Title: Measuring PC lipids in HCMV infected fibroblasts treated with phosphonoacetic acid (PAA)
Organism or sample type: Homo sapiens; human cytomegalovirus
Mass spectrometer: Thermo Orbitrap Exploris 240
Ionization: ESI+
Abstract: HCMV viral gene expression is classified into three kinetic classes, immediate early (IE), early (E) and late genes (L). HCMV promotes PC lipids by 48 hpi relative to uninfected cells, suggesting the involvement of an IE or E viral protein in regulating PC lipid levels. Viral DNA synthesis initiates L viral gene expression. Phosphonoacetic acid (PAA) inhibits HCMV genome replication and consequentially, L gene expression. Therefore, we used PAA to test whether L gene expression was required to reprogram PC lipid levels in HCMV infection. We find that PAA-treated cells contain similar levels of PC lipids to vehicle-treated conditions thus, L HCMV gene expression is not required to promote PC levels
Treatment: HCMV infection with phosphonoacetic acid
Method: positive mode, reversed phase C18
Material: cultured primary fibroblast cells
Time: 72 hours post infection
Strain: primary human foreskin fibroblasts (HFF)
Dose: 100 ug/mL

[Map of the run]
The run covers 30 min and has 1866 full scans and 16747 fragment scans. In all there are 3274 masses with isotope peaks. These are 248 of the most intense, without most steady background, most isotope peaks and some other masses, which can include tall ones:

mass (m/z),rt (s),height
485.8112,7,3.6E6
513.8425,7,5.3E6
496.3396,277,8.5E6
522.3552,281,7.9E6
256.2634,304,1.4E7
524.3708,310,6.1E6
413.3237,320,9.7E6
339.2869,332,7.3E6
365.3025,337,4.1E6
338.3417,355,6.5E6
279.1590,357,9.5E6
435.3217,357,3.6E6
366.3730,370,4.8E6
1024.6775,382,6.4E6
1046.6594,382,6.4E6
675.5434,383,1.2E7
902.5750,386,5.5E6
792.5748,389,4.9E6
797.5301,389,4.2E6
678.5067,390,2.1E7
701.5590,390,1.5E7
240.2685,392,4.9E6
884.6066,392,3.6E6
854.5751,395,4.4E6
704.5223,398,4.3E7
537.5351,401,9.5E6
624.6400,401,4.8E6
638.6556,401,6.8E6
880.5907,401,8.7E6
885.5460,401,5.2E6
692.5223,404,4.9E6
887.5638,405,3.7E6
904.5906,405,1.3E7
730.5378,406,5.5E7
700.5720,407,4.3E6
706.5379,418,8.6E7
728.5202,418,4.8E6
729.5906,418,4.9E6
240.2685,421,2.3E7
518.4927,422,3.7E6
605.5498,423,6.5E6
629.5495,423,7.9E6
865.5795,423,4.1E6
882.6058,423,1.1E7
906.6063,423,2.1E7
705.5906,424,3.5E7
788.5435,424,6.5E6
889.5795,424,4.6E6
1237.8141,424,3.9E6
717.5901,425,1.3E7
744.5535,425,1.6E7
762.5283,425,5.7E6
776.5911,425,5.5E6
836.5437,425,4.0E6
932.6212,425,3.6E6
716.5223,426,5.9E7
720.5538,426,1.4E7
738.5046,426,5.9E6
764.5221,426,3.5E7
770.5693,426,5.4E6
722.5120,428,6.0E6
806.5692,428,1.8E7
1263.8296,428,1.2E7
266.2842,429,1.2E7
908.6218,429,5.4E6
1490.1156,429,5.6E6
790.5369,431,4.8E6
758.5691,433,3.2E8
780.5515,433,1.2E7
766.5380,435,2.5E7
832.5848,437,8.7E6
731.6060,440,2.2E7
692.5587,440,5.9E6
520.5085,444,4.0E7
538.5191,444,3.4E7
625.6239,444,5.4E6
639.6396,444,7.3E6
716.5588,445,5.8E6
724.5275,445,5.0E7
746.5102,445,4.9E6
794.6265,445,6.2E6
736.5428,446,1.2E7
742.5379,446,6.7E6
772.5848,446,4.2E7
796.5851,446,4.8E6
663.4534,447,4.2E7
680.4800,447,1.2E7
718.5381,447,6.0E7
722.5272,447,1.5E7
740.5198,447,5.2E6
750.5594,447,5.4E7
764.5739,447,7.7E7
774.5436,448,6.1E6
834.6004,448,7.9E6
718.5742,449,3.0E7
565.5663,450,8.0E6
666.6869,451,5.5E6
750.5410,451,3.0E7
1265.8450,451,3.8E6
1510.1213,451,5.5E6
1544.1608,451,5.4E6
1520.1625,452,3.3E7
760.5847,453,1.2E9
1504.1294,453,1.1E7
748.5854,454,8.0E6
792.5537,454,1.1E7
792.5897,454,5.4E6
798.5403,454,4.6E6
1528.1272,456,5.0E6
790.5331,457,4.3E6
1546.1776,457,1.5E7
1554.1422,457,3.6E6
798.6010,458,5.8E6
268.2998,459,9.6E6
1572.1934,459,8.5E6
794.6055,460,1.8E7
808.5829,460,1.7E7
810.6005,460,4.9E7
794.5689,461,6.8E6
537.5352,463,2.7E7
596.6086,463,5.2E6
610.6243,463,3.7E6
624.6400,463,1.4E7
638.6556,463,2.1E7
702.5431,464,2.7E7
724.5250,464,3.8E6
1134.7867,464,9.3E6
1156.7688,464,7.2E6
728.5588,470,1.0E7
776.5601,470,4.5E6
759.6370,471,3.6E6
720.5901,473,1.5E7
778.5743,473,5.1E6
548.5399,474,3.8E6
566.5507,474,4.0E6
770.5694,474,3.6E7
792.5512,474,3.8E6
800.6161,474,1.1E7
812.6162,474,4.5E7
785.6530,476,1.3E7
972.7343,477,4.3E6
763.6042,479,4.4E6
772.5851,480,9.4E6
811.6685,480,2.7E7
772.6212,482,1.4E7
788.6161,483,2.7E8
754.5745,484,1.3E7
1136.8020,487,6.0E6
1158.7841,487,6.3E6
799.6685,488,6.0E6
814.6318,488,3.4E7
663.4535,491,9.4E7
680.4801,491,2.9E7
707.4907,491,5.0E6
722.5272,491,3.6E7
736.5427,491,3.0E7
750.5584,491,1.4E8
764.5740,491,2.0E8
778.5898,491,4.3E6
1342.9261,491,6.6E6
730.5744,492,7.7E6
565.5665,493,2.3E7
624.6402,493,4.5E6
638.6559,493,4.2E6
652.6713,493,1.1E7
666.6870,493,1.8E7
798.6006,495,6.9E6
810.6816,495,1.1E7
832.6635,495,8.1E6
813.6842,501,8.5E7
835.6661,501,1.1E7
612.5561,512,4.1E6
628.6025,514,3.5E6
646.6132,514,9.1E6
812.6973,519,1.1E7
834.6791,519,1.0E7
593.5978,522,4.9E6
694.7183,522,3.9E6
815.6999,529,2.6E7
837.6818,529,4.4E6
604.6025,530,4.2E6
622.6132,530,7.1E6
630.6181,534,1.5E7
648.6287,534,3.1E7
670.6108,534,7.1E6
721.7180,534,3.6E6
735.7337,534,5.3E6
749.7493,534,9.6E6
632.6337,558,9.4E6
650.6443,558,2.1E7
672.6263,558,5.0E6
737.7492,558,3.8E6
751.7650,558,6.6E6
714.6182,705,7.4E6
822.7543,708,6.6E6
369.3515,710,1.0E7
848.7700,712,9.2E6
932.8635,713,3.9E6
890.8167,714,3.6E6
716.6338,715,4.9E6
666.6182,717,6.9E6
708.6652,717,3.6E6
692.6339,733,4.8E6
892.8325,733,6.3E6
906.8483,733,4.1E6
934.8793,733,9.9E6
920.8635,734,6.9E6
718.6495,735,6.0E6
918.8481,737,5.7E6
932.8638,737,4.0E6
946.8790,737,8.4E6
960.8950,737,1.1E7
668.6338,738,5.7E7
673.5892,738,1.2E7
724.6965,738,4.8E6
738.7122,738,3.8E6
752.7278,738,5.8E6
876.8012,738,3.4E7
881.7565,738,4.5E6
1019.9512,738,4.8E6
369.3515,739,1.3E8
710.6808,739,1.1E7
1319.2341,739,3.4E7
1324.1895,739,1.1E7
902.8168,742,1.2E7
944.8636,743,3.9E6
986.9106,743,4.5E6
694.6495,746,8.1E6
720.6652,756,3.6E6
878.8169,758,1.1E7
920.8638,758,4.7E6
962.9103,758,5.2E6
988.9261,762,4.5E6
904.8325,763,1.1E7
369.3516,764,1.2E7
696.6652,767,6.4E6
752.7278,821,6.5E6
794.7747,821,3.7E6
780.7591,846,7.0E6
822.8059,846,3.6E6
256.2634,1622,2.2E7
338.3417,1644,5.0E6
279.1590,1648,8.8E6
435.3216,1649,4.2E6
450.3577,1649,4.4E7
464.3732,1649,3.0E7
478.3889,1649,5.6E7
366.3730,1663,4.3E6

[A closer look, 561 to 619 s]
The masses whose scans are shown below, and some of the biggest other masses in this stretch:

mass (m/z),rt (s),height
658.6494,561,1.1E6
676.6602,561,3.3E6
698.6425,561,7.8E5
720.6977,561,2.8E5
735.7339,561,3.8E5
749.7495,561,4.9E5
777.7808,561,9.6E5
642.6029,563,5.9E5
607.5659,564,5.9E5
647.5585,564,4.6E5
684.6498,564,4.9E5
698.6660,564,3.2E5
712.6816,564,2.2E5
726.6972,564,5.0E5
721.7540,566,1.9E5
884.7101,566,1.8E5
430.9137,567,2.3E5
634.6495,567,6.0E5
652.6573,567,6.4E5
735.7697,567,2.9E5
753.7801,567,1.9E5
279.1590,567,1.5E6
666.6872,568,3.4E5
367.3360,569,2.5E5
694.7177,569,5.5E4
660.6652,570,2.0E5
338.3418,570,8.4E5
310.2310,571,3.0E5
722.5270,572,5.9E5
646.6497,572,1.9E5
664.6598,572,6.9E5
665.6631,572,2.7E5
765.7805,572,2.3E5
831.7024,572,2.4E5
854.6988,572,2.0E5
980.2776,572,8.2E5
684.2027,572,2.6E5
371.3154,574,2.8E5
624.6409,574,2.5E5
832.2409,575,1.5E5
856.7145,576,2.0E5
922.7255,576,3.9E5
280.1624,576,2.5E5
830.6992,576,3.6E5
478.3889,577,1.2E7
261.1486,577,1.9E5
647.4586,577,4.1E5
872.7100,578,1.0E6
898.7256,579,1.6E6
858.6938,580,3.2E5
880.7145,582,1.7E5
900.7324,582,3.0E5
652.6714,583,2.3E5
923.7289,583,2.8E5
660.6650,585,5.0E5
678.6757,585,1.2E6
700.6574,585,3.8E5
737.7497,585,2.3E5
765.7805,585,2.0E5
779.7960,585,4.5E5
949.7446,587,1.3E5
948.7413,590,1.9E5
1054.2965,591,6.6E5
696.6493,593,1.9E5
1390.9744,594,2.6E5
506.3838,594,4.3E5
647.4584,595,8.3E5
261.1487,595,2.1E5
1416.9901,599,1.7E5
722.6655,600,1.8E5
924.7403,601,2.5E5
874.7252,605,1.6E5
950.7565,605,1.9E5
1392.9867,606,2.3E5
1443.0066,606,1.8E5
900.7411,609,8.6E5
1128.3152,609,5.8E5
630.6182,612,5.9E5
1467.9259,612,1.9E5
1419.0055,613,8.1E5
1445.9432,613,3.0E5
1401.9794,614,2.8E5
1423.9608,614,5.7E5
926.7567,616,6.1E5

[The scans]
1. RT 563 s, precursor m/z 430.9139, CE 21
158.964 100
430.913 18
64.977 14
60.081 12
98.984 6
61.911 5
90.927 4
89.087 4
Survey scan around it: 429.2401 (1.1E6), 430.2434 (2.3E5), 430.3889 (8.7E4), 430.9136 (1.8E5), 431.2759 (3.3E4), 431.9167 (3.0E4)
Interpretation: Likely salt cluster ion. The spectrum may be mixed.

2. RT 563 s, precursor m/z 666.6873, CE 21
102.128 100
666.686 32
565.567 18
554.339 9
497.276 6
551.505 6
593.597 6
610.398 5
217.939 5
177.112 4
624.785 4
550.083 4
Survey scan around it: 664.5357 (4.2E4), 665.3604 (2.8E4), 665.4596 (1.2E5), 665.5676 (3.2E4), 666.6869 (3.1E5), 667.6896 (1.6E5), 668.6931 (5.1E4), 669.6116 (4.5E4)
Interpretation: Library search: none. Formula candidates: C42H88N3O2+, score 0.14.

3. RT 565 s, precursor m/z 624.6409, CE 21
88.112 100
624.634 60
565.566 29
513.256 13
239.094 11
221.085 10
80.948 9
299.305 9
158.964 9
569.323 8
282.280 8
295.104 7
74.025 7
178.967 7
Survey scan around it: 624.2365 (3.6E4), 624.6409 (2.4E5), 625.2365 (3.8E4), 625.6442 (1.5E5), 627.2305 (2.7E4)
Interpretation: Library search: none. No formula scored well. Neutral losses: C3H9N to 565.566.

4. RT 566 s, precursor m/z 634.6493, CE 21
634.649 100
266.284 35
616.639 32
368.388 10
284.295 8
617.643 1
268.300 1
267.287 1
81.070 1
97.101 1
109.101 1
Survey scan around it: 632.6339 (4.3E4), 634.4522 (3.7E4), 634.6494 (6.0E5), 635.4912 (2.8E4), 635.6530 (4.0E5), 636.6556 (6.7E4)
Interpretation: The ion is C42H84NO2+.
Assigned peaks: 266.284 C18H36N+; 284.295 C18H38NO+; 368.388 C24H50NO+; 616.639 C42H82NO+ (H2O lost); 634.649 precursor

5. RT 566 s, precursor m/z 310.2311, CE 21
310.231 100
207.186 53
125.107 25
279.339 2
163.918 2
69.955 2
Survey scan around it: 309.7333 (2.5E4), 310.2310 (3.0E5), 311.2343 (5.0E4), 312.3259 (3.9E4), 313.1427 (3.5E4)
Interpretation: Ion formula probably C17H32N3S+. This scan alone may not settle the call.
Assigned peaks: 125.107 C7H13N2+ (C10H19NS lost); 207.186 C13H23N2+ (C4H9NS lost); 310.231 precursor
Possible structures for C17H31N3S [M+H]+ (probability): N,N'-dicyclohexylthiomorpholine-4-carboximidamide, C1CCC(N=C(NC2CCCCC2)N2CCSCC2)CC1 10%; none of these 90%

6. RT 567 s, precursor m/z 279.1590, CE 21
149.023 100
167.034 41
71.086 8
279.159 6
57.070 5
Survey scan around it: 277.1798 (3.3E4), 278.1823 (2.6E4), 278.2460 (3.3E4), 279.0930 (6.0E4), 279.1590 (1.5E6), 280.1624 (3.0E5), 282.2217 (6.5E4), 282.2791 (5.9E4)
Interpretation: Tentatively MEHP, CCCCC(CC)COC(=O)c1ccccc1C(=O)O (C16H22O4, [M+H]+). Likely class: Benzene and substituted derivatives.
Assigned peaks: 57.070 C4H9+; 71.086 C5H11+; 149.023 C8H5O3+ (C8H18O lost); 167.034 C8H7O4+ (C8H16 lost); 279.159 precursor
Possible structures for C16H22O4 [M+H]+ (probability): MEHP, CCCCC(CC)COC(=O)c1ccccc1C(=O)O 67%; Octyl hydrogen phthalate, CCCCCCCCOC(=O)c1ccccc1C(=O)O 4%; none of these 29%

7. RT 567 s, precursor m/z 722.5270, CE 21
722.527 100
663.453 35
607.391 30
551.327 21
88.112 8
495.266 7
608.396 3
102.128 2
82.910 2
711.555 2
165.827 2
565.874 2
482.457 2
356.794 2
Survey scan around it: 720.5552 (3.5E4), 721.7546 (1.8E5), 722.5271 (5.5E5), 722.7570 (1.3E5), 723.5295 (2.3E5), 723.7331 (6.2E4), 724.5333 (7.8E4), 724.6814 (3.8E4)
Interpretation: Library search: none. Formula candidates: C45H73NO4P+, score 0.38. Neutral losses: C3H9N to 663.453.

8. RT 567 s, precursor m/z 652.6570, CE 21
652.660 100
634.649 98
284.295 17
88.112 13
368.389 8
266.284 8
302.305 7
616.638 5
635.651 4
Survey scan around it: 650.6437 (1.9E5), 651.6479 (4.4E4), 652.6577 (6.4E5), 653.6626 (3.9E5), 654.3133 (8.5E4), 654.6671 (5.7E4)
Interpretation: Probably Cer 42:0;O2, C42H85NO3, as [M+H]+.
Assigned peaks: 88.112 C5H14N+; 266.284 C18H36N+; 284.295 C18H38NO+; 302.305 C18H40NO2+; 368.389 C24H50NO+; 616.638 C42H82NO+ (2 H2O lost); 634.649 C42H84NO2+ (H2O lost); 652.660 precursor

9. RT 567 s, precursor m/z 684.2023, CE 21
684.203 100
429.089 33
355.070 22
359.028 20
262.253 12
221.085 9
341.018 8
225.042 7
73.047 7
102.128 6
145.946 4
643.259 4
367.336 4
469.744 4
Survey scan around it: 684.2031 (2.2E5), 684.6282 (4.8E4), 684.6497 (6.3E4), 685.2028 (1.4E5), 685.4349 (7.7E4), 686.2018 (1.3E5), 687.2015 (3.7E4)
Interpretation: Likely siloxane background ion.

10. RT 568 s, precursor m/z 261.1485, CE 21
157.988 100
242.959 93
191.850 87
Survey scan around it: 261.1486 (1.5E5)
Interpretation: The ion is C16H21O3+. This scan alone may not settle the call.

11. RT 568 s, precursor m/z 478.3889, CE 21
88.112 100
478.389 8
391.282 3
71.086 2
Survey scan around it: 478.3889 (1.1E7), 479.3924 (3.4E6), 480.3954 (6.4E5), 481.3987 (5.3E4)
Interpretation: Ion formula probably C29H52NO4+.
Assigned peaks: 88.112 C5H14N+; 478.389 precursor

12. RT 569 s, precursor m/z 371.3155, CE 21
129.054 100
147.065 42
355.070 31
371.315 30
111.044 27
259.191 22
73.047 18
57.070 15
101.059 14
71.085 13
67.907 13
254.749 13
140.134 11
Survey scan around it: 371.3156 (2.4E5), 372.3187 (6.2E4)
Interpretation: Likely Di(2-ethylhexyl) adipate, CCCCC(CC)COC(=O)CCCCC(=O)OCC(CC)CCCC (C22H42O4, [M+H]+). Likely class: Fatty Acyls.
Assigned peaks: 57.070 C4H9+; 71.085 C5H11+; 101.059 C5H9O2+; 111.044 C6H7O2+; 129.054 C6H9O3+; 147.065 C6H11O4+; 259.191 C14H27O4+ (C8H16 lost); 371.315 precursor
Possible structures for C22H42O4 [M+H]+ (probability): Di(2-ethylhexyl) adipate, CCCCC(CC)COC(=O)CCCCC(=O)OCC(CC)CCCC 90%; Dioctyl adipate, CCCCCCCCOC(=O)CCCCC(=O)OCCCCCCCC 3%; none of these 7%

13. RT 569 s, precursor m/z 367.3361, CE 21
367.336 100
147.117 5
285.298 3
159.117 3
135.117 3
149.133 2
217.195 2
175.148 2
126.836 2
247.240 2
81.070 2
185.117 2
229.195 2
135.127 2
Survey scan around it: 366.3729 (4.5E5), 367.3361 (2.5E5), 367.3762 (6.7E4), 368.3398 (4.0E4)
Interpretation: Tentatively 25-Hydroxycholesterol, CC(CCCC(C)(C)O)C1CCC2C3CC=C4CC(O)CCC4(C)C3CCC12C or a related isomer (C27H46O2, [M+H-2H2O]+). This scan alone may not settle the call.
Assigned peaks: 81.070 C6H9+; 135.117 C10H15+; 147.117 C11H15+; 149.133 C11H17+; 159.117 C12H15+; 175.148 C13H19+ (C14H24 lost); 217.195 C16H25+ (C11H18 lost); 229.195 C17H25+ (C10H18 lost); 367.336 precursor
Possible structures for C27H46O2 [M+H-2H2O]+ (probability): 25-Hydroxycholesterol, CC(CCCC(C)(C)O)C1CCC2C3CC=C4CC(O)CCC4(C)C3CCC12C 33%; 22R-hydroxycholesterol (LMST01010086), CC(C)CCC(O)C(C)C1CCC2C3CC=C4CC(O)CCC4(C)C3CCC12C 3%; none of these 64%

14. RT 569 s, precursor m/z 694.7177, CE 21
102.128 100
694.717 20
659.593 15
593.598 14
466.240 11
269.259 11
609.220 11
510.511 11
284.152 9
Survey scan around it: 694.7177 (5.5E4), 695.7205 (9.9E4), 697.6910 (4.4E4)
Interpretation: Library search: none. No formula scored well.

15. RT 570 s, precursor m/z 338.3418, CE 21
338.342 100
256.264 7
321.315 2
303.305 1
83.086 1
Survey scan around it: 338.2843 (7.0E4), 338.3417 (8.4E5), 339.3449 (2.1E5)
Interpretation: C22H44NO+; most likely C22H43NO as [M+H]+. No structure assigned.
Assigned peaks: 83.086 C6H11+; 256.264 C16H34NO+ (C6H10 lost); 303.305 C22H39+ (H2O + NH3 lost); 321.315 C22H41O+ (NH3 lost); 338.342 precursor
Possible structures for C22H43NO [M+H]+ (probability): N-cyclohexylhexadecanamide, CCCCCCCCCCCCCCCC(=O)NC1CCCCC1 11%; none of these 89%

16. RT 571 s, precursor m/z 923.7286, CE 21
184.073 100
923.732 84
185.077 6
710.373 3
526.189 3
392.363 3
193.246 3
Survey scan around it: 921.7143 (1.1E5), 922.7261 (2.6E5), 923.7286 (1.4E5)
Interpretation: Tentatively the lipid PC 46:4 (C54H100NO8P, [M+H]+). What was isolated is the M+1 isotope of that ion.

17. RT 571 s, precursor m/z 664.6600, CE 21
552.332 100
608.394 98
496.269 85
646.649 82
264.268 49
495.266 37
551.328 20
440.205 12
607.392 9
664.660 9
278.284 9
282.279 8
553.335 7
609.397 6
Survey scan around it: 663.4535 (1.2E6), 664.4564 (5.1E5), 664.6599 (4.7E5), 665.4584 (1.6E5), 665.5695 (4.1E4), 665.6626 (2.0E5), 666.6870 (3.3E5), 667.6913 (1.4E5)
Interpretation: The ion is C43H86NO3+. The spectrum may be mixed.

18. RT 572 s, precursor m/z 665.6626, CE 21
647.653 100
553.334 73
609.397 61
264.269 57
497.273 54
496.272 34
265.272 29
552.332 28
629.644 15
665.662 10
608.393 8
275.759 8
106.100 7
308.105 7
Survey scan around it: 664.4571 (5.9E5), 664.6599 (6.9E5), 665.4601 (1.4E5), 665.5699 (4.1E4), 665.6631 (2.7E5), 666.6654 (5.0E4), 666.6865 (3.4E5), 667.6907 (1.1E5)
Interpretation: Ion formula probably C43H86NO3+. What was isolated is the M+1 isotope of that ion.

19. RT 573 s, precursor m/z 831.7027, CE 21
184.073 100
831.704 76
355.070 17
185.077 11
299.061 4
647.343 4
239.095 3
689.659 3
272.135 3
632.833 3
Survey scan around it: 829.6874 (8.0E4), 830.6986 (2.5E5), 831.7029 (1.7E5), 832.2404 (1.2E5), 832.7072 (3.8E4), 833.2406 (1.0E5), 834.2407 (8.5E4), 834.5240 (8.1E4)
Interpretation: Probably PC O-40:1, C48H96NO7P, as [M+H]+. What was isolated is the M+1 isotope of that ion.

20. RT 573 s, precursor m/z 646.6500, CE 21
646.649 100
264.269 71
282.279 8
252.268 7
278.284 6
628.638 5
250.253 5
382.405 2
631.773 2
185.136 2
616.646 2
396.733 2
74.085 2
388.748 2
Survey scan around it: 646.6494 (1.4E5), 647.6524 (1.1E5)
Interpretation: The ion is C43H84NO2+.
Assigned peaks: 250.253 C17H32N+; 252.268 C17H34N+; 264.269 C18H34N+; 278.284 C19H36N+; 282.279 C18H36NO+; 628.638 C43H82NO+ (H2O lost); 646.649 precursor

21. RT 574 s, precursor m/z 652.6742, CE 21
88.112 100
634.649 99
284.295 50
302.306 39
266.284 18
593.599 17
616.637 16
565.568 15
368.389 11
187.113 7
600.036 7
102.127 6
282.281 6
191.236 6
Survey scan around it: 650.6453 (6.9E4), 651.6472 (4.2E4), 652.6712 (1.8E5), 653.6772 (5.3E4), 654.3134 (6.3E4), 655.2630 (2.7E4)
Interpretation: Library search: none. No formula scored well.

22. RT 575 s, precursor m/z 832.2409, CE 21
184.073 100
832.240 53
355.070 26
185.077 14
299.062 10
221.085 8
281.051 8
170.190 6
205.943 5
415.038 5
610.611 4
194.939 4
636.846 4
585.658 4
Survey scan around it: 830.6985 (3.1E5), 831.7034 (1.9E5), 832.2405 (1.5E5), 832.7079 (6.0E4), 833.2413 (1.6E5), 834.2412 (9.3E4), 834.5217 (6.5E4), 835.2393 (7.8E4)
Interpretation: Likely siloxane background ion. The spectrum may be mixed.

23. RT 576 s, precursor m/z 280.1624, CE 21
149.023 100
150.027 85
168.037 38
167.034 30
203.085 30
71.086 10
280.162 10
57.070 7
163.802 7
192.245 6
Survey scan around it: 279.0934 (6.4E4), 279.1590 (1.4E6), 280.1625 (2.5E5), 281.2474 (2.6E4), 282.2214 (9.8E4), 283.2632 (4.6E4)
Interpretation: The ion is C16H23O4+. What was isolated is the M+1 isotope of that ion.

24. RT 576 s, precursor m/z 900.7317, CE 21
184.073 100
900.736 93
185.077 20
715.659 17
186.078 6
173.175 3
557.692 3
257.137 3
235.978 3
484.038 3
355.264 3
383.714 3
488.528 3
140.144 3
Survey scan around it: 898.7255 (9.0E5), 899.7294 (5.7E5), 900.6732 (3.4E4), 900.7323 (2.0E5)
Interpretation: Probably PC 44:2, C52H100NO8P, as [M+H]+. What was isolated is the M+2 isotope of that ion.

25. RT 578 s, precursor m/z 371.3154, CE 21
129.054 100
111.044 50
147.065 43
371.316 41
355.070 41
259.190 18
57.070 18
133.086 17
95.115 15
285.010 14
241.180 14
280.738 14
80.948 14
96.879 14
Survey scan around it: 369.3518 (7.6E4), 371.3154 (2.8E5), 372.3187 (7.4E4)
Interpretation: Likely Di(2-ethylhexyl) adipate, CCCCC(CC)COC(=O)CCCCC(=O)OCC(CC)CCCC (C22H42O4, [M+H]+). Likely class: Fatty Acyls.
Assigned peaks: 57.070 C4H9+; 111.044 C6H7O2+; 129.054 C6H9O3+; 147.065 C6H11O4+; 241.180 C14H25O3+ (C8H18O lost); 259.190 C14H27O4+ (C8H16 lost); 371.316 precursor
Possible structures for C22H42O4 [M+H]+ (probability): Di(2-ethylhexyl) adipate, CCCCC(CC)COC(=O)CCCCC(=O)OCC(CC)CCCC 87%; Dioctyl adipate, CCCCCCCCOC(=O)CCCCC(=O)OCCCCCCCC 3%; none of these 10%

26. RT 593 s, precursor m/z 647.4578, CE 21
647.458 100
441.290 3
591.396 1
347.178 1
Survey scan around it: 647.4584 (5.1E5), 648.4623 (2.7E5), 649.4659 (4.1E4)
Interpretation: C42H64O3P+; most likely C42H63O3P as [M+H]+. No structure assigned. Likely class: Benzene and substituted derivatives.
Assigned peaks: 347.178 C20H28O3P+; 591.396 C38H56O3P+ (C4H8 lost); 647.458 precursor
Possible structures for C42H63O3P [M+H]+ (probability): Irgafos 168, CC(C)(C)c1ccc(OP(Oc2ccc(C(C)(C)C)cc2C(C)(C)C)Oc2ccc(C(C)(C)C)cc2C(C)(C)C)c(C(C)(C)C)c1 44%; tris(3,5-ditert-butylphenyl) phosphite, CC(C)(C)c1cc(OP(Oc2cc(C(C)(C)C)cc(C(C)(C)C)c2)Oc2cc(C(C)(C)C)cc(C(C)(C)C)c2)cc(C(C)(C)C)c1 3%; none of these 53%

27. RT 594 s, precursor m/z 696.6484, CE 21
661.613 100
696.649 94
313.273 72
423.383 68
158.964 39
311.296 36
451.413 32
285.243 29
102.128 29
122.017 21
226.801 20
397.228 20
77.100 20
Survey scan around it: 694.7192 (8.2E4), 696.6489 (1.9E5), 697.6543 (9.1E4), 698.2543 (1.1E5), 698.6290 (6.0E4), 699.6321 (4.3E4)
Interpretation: The ion is C43H86NO5+. Likely class: Glycerolipids.
Assigned peaks: 285.243 C17H33O3+; 313.273 C19H37O3+; 423.383 C27H51O3+; 661.613 C43H81O4+ (H2O + NH3 lost); 696.649 precursor

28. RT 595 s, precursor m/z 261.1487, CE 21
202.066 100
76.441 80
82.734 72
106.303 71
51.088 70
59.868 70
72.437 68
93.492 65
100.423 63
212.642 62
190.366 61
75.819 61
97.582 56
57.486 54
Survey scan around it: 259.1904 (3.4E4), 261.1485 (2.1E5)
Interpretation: Ion formula probably C16H21O3+. This scan alone may not settle the call. Some main peaks are unassigned, so the spectrum may be mixed.

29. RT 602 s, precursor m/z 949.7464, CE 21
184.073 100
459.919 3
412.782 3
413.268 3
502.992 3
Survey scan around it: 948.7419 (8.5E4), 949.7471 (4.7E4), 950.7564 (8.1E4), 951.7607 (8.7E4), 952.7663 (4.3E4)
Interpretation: Probably PC 48:5, C56H102NO8P, as [M+H]+. What was isolated is the M+1 isotope of that ion.

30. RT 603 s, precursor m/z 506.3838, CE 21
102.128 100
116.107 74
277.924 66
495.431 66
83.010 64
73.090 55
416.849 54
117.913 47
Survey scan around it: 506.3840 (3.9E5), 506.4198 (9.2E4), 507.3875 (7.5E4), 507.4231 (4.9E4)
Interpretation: Ion formula probably C30H52NO5+. Some main peaks are unassigned, so the spectrum may be mixed.

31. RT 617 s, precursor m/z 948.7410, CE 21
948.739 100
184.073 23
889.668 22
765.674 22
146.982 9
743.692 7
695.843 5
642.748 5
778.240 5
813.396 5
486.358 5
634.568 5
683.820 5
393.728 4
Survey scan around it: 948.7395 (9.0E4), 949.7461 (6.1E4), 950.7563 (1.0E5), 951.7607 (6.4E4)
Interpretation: Ion formula probably C54H104NNaO8P+. This ion alone may not settle the call.
Assigned peaks: 146.982 C2H5NaO4P+; 486.358 C30H48NO4+; 743.692 C49H91O4+; 889.668 C51H95NaO8P+ (C3H9N lost); 948.739 precursor

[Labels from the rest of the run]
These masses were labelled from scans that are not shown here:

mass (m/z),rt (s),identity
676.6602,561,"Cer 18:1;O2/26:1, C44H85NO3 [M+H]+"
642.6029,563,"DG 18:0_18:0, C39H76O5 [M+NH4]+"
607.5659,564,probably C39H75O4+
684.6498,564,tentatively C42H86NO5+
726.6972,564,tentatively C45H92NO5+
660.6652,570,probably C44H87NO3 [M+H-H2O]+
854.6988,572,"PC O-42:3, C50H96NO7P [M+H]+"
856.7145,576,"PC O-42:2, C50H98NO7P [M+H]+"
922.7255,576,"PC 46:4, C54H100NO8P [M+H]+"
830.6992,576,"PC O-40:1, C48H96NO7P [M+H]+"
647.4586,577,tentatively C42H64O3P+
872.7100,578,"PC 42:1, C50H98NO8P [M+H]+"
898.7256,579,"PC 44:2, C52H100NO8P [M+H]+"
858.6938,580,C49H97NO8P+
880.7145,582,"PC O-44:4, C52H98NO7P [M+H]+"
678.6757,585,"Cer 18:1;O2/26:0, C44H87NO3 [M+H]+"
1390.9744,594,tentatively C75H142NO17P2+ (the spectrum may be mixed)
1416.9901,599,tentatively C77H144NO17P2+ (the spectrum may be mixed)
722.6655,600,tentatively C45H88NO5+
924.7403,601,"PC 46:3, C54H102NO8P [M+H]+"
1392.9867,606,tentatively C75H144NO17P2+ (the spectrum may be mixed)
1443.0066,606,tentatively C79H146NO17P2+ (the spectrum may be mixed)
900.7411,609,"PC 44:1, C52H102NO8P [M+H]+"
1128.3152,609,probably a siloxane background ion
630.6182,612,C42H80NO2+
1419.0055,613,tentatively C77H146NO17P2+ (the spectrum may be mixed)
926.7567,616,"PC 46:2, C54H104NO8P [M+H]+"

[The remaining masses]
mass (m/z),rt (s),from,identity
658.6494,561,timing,probably [M+H-H2O]+ of the molecule that gives 676.6602 (Cer 18:1;O2/26:1)
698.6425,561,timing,probably [M+Na]+ of the molecule that gives 676.6602 (Cer 18:1;O2/26:1)
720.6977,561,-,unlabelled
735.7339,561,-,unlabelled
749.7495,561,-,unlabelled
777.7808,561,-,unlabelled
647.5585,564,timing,probably [M+Na]+ of the molecule that gives 642.6029 (DG 18:0_18:0)
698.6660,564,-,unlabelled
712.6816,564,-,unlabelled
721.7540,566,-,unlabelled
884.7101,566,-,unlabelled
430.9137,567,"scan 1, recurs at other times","probably a salt cluster ion (perhaps background, or a peak's tail)"
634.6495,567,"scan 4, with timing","C42H84NO2+, probably an in-source fragment of the molecule that gives 652.6573 (likely Cer 42:0;O2)"
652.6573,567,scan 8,"likely Cer 42:0;O2, C42H85NO3 [M+H]+"
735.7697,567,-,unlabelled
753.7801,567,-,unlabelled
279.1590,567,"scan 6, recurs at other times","tentatively MEHP, C16H22O4 [M+H]+, usually a lab contaminant (perhaps background, or a peak's tail)"
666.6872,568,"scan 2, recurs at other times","unlabelled (perhaps background, or a peak's tail)"
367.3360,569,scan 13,"tentatively 25-Hydroxycholesterol or an isomer, C27H46O2 [M+H-2H2O]+"
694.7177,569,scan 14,unlabelled
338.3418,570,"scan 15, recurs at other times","probably C22H43NO [M+H]+ (perhaps background, or a peak's tail)"
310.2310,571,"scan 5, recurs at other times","tentatively C17H32N3S+ (perhaps background, or a peak's tail)"
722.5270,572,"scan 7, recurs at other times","unlabelled (perhaps background, or a peak's tail)"
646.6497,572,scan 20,C43H84NO2+
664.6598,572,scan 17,probably C43H86NO3+ (the spectrum may be mixed)
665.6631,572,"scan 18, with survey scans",probably an isotope peak of 664.6598
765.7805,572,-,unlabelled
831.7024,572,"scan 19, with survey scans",probably an isotope peak of 830.6992
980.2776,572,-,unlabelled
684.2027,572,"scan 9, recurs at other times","probably a siloxane background ion (perhaps background, or a peak's tail)"
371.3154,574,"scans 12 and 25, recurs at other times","likely Di(2-ethylhexyl) adipate, C22H42O4 [M+H]+, usually a lab contaminant (perhaps background, or a peak's tail)"
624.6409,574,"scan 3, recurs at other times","unlabelled (perhaps background, or a peak's tail)"
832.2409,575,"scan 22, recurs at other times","probably a siloxane background ion (perhaps background, or a peak's tail)"
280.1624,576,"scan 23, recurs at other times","perhaps an isotope peak of C16H23O4+ (perhaps background, or a peak's tail)"
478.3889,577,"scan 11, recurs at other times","tentatively C29H52NO4+ (perhaps background, or a peak's tail)"
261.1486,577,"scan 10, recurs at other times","probably C16H21O3+ (perhaps background, or a peak's tail)"
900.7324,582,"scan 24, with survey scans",probably an isotope peak of 898.7256
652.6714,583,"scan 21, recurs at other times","unlabelled (perhaps background, or a peak's tail)"
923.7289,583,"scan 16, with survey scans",probably an isotope peak of 922.7255
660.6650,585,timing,probably [M+H-H2O]+ of the molecule that gives 678.6757 (Cer 18:1;O2/26:0)
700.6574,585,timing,probably [M+Na]+ of the molecule that gives 678.6757 (Cer 18:1;O2/26:0)
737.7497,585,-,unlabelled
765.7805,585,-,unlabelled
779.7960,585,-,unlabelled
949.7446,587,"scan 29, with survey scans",probably an isotope peak of 948.7413
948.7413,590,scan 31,tentatively C54H104NNaO8P+
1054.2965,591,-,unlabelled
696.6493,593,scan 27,C43H86NO5+
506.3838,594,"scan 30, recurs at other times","tentatively C30H52NO5+ (the spectrum may be mixed) (perhaps background, or a peak's tail)"
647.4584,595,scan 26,probably C42H63O3P [M+H]+
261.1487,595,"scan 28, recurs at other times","tentatively C16H21O3+ (the spectrum may be mixed) (perhaps background, or a peak's tail)"
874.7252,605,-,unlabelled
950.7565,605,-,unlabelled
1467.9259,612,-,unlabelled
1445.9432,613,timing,probably [M+2Na-H]+ of the molecule that gives 1419.0055 (tentatively C77H142O17P2)
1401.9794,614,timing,probably [M+H]+ of the molecule that gives 1419.0055 (tentatively C77H142O17P2)
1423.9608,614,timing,probably [M+Na]+ of the molecule that gives 1419.0055 (tentatively C77H142O17P2)

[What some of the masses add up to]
- At 561 s, 3 masses probably come from one molecule, Cer 18:1;O2/26:1 (C44H85NO3): 676.6602 [M+H]+, 698.6425 [M+Na]+ and 658.6494 [M+H-H2O]+.
- At 563 s, 2 masses probably come from one molecule, DG 18:0_18:0 (C39H76O5): 642.6029 [M+NH4]+ and 647.5585 [M+Na]+.
- At 567 s, 2 masses probably come from one molecule, likely Cer 42:0;O2 (C42H85NO3): 652.6573 [M+H]+ and 634.6495 fragment.
- At 585 s, 3 masses probably come from one molecule, Cer 18:1;O2/26:0 (C44H87NO3): 678.6757 [M+H]+, 700.6574 [M+Na]+ and 660.6650 [M+H-H2O]+.
- At 613 s, 4 masses probably come from one molecule, C77H142O17P2: 1419.0055 [M+NH4]+, 1401.9794 [M+H]+, 1423.9608 [M+Na]+ and 1445.9432 [M+2Na-H]+.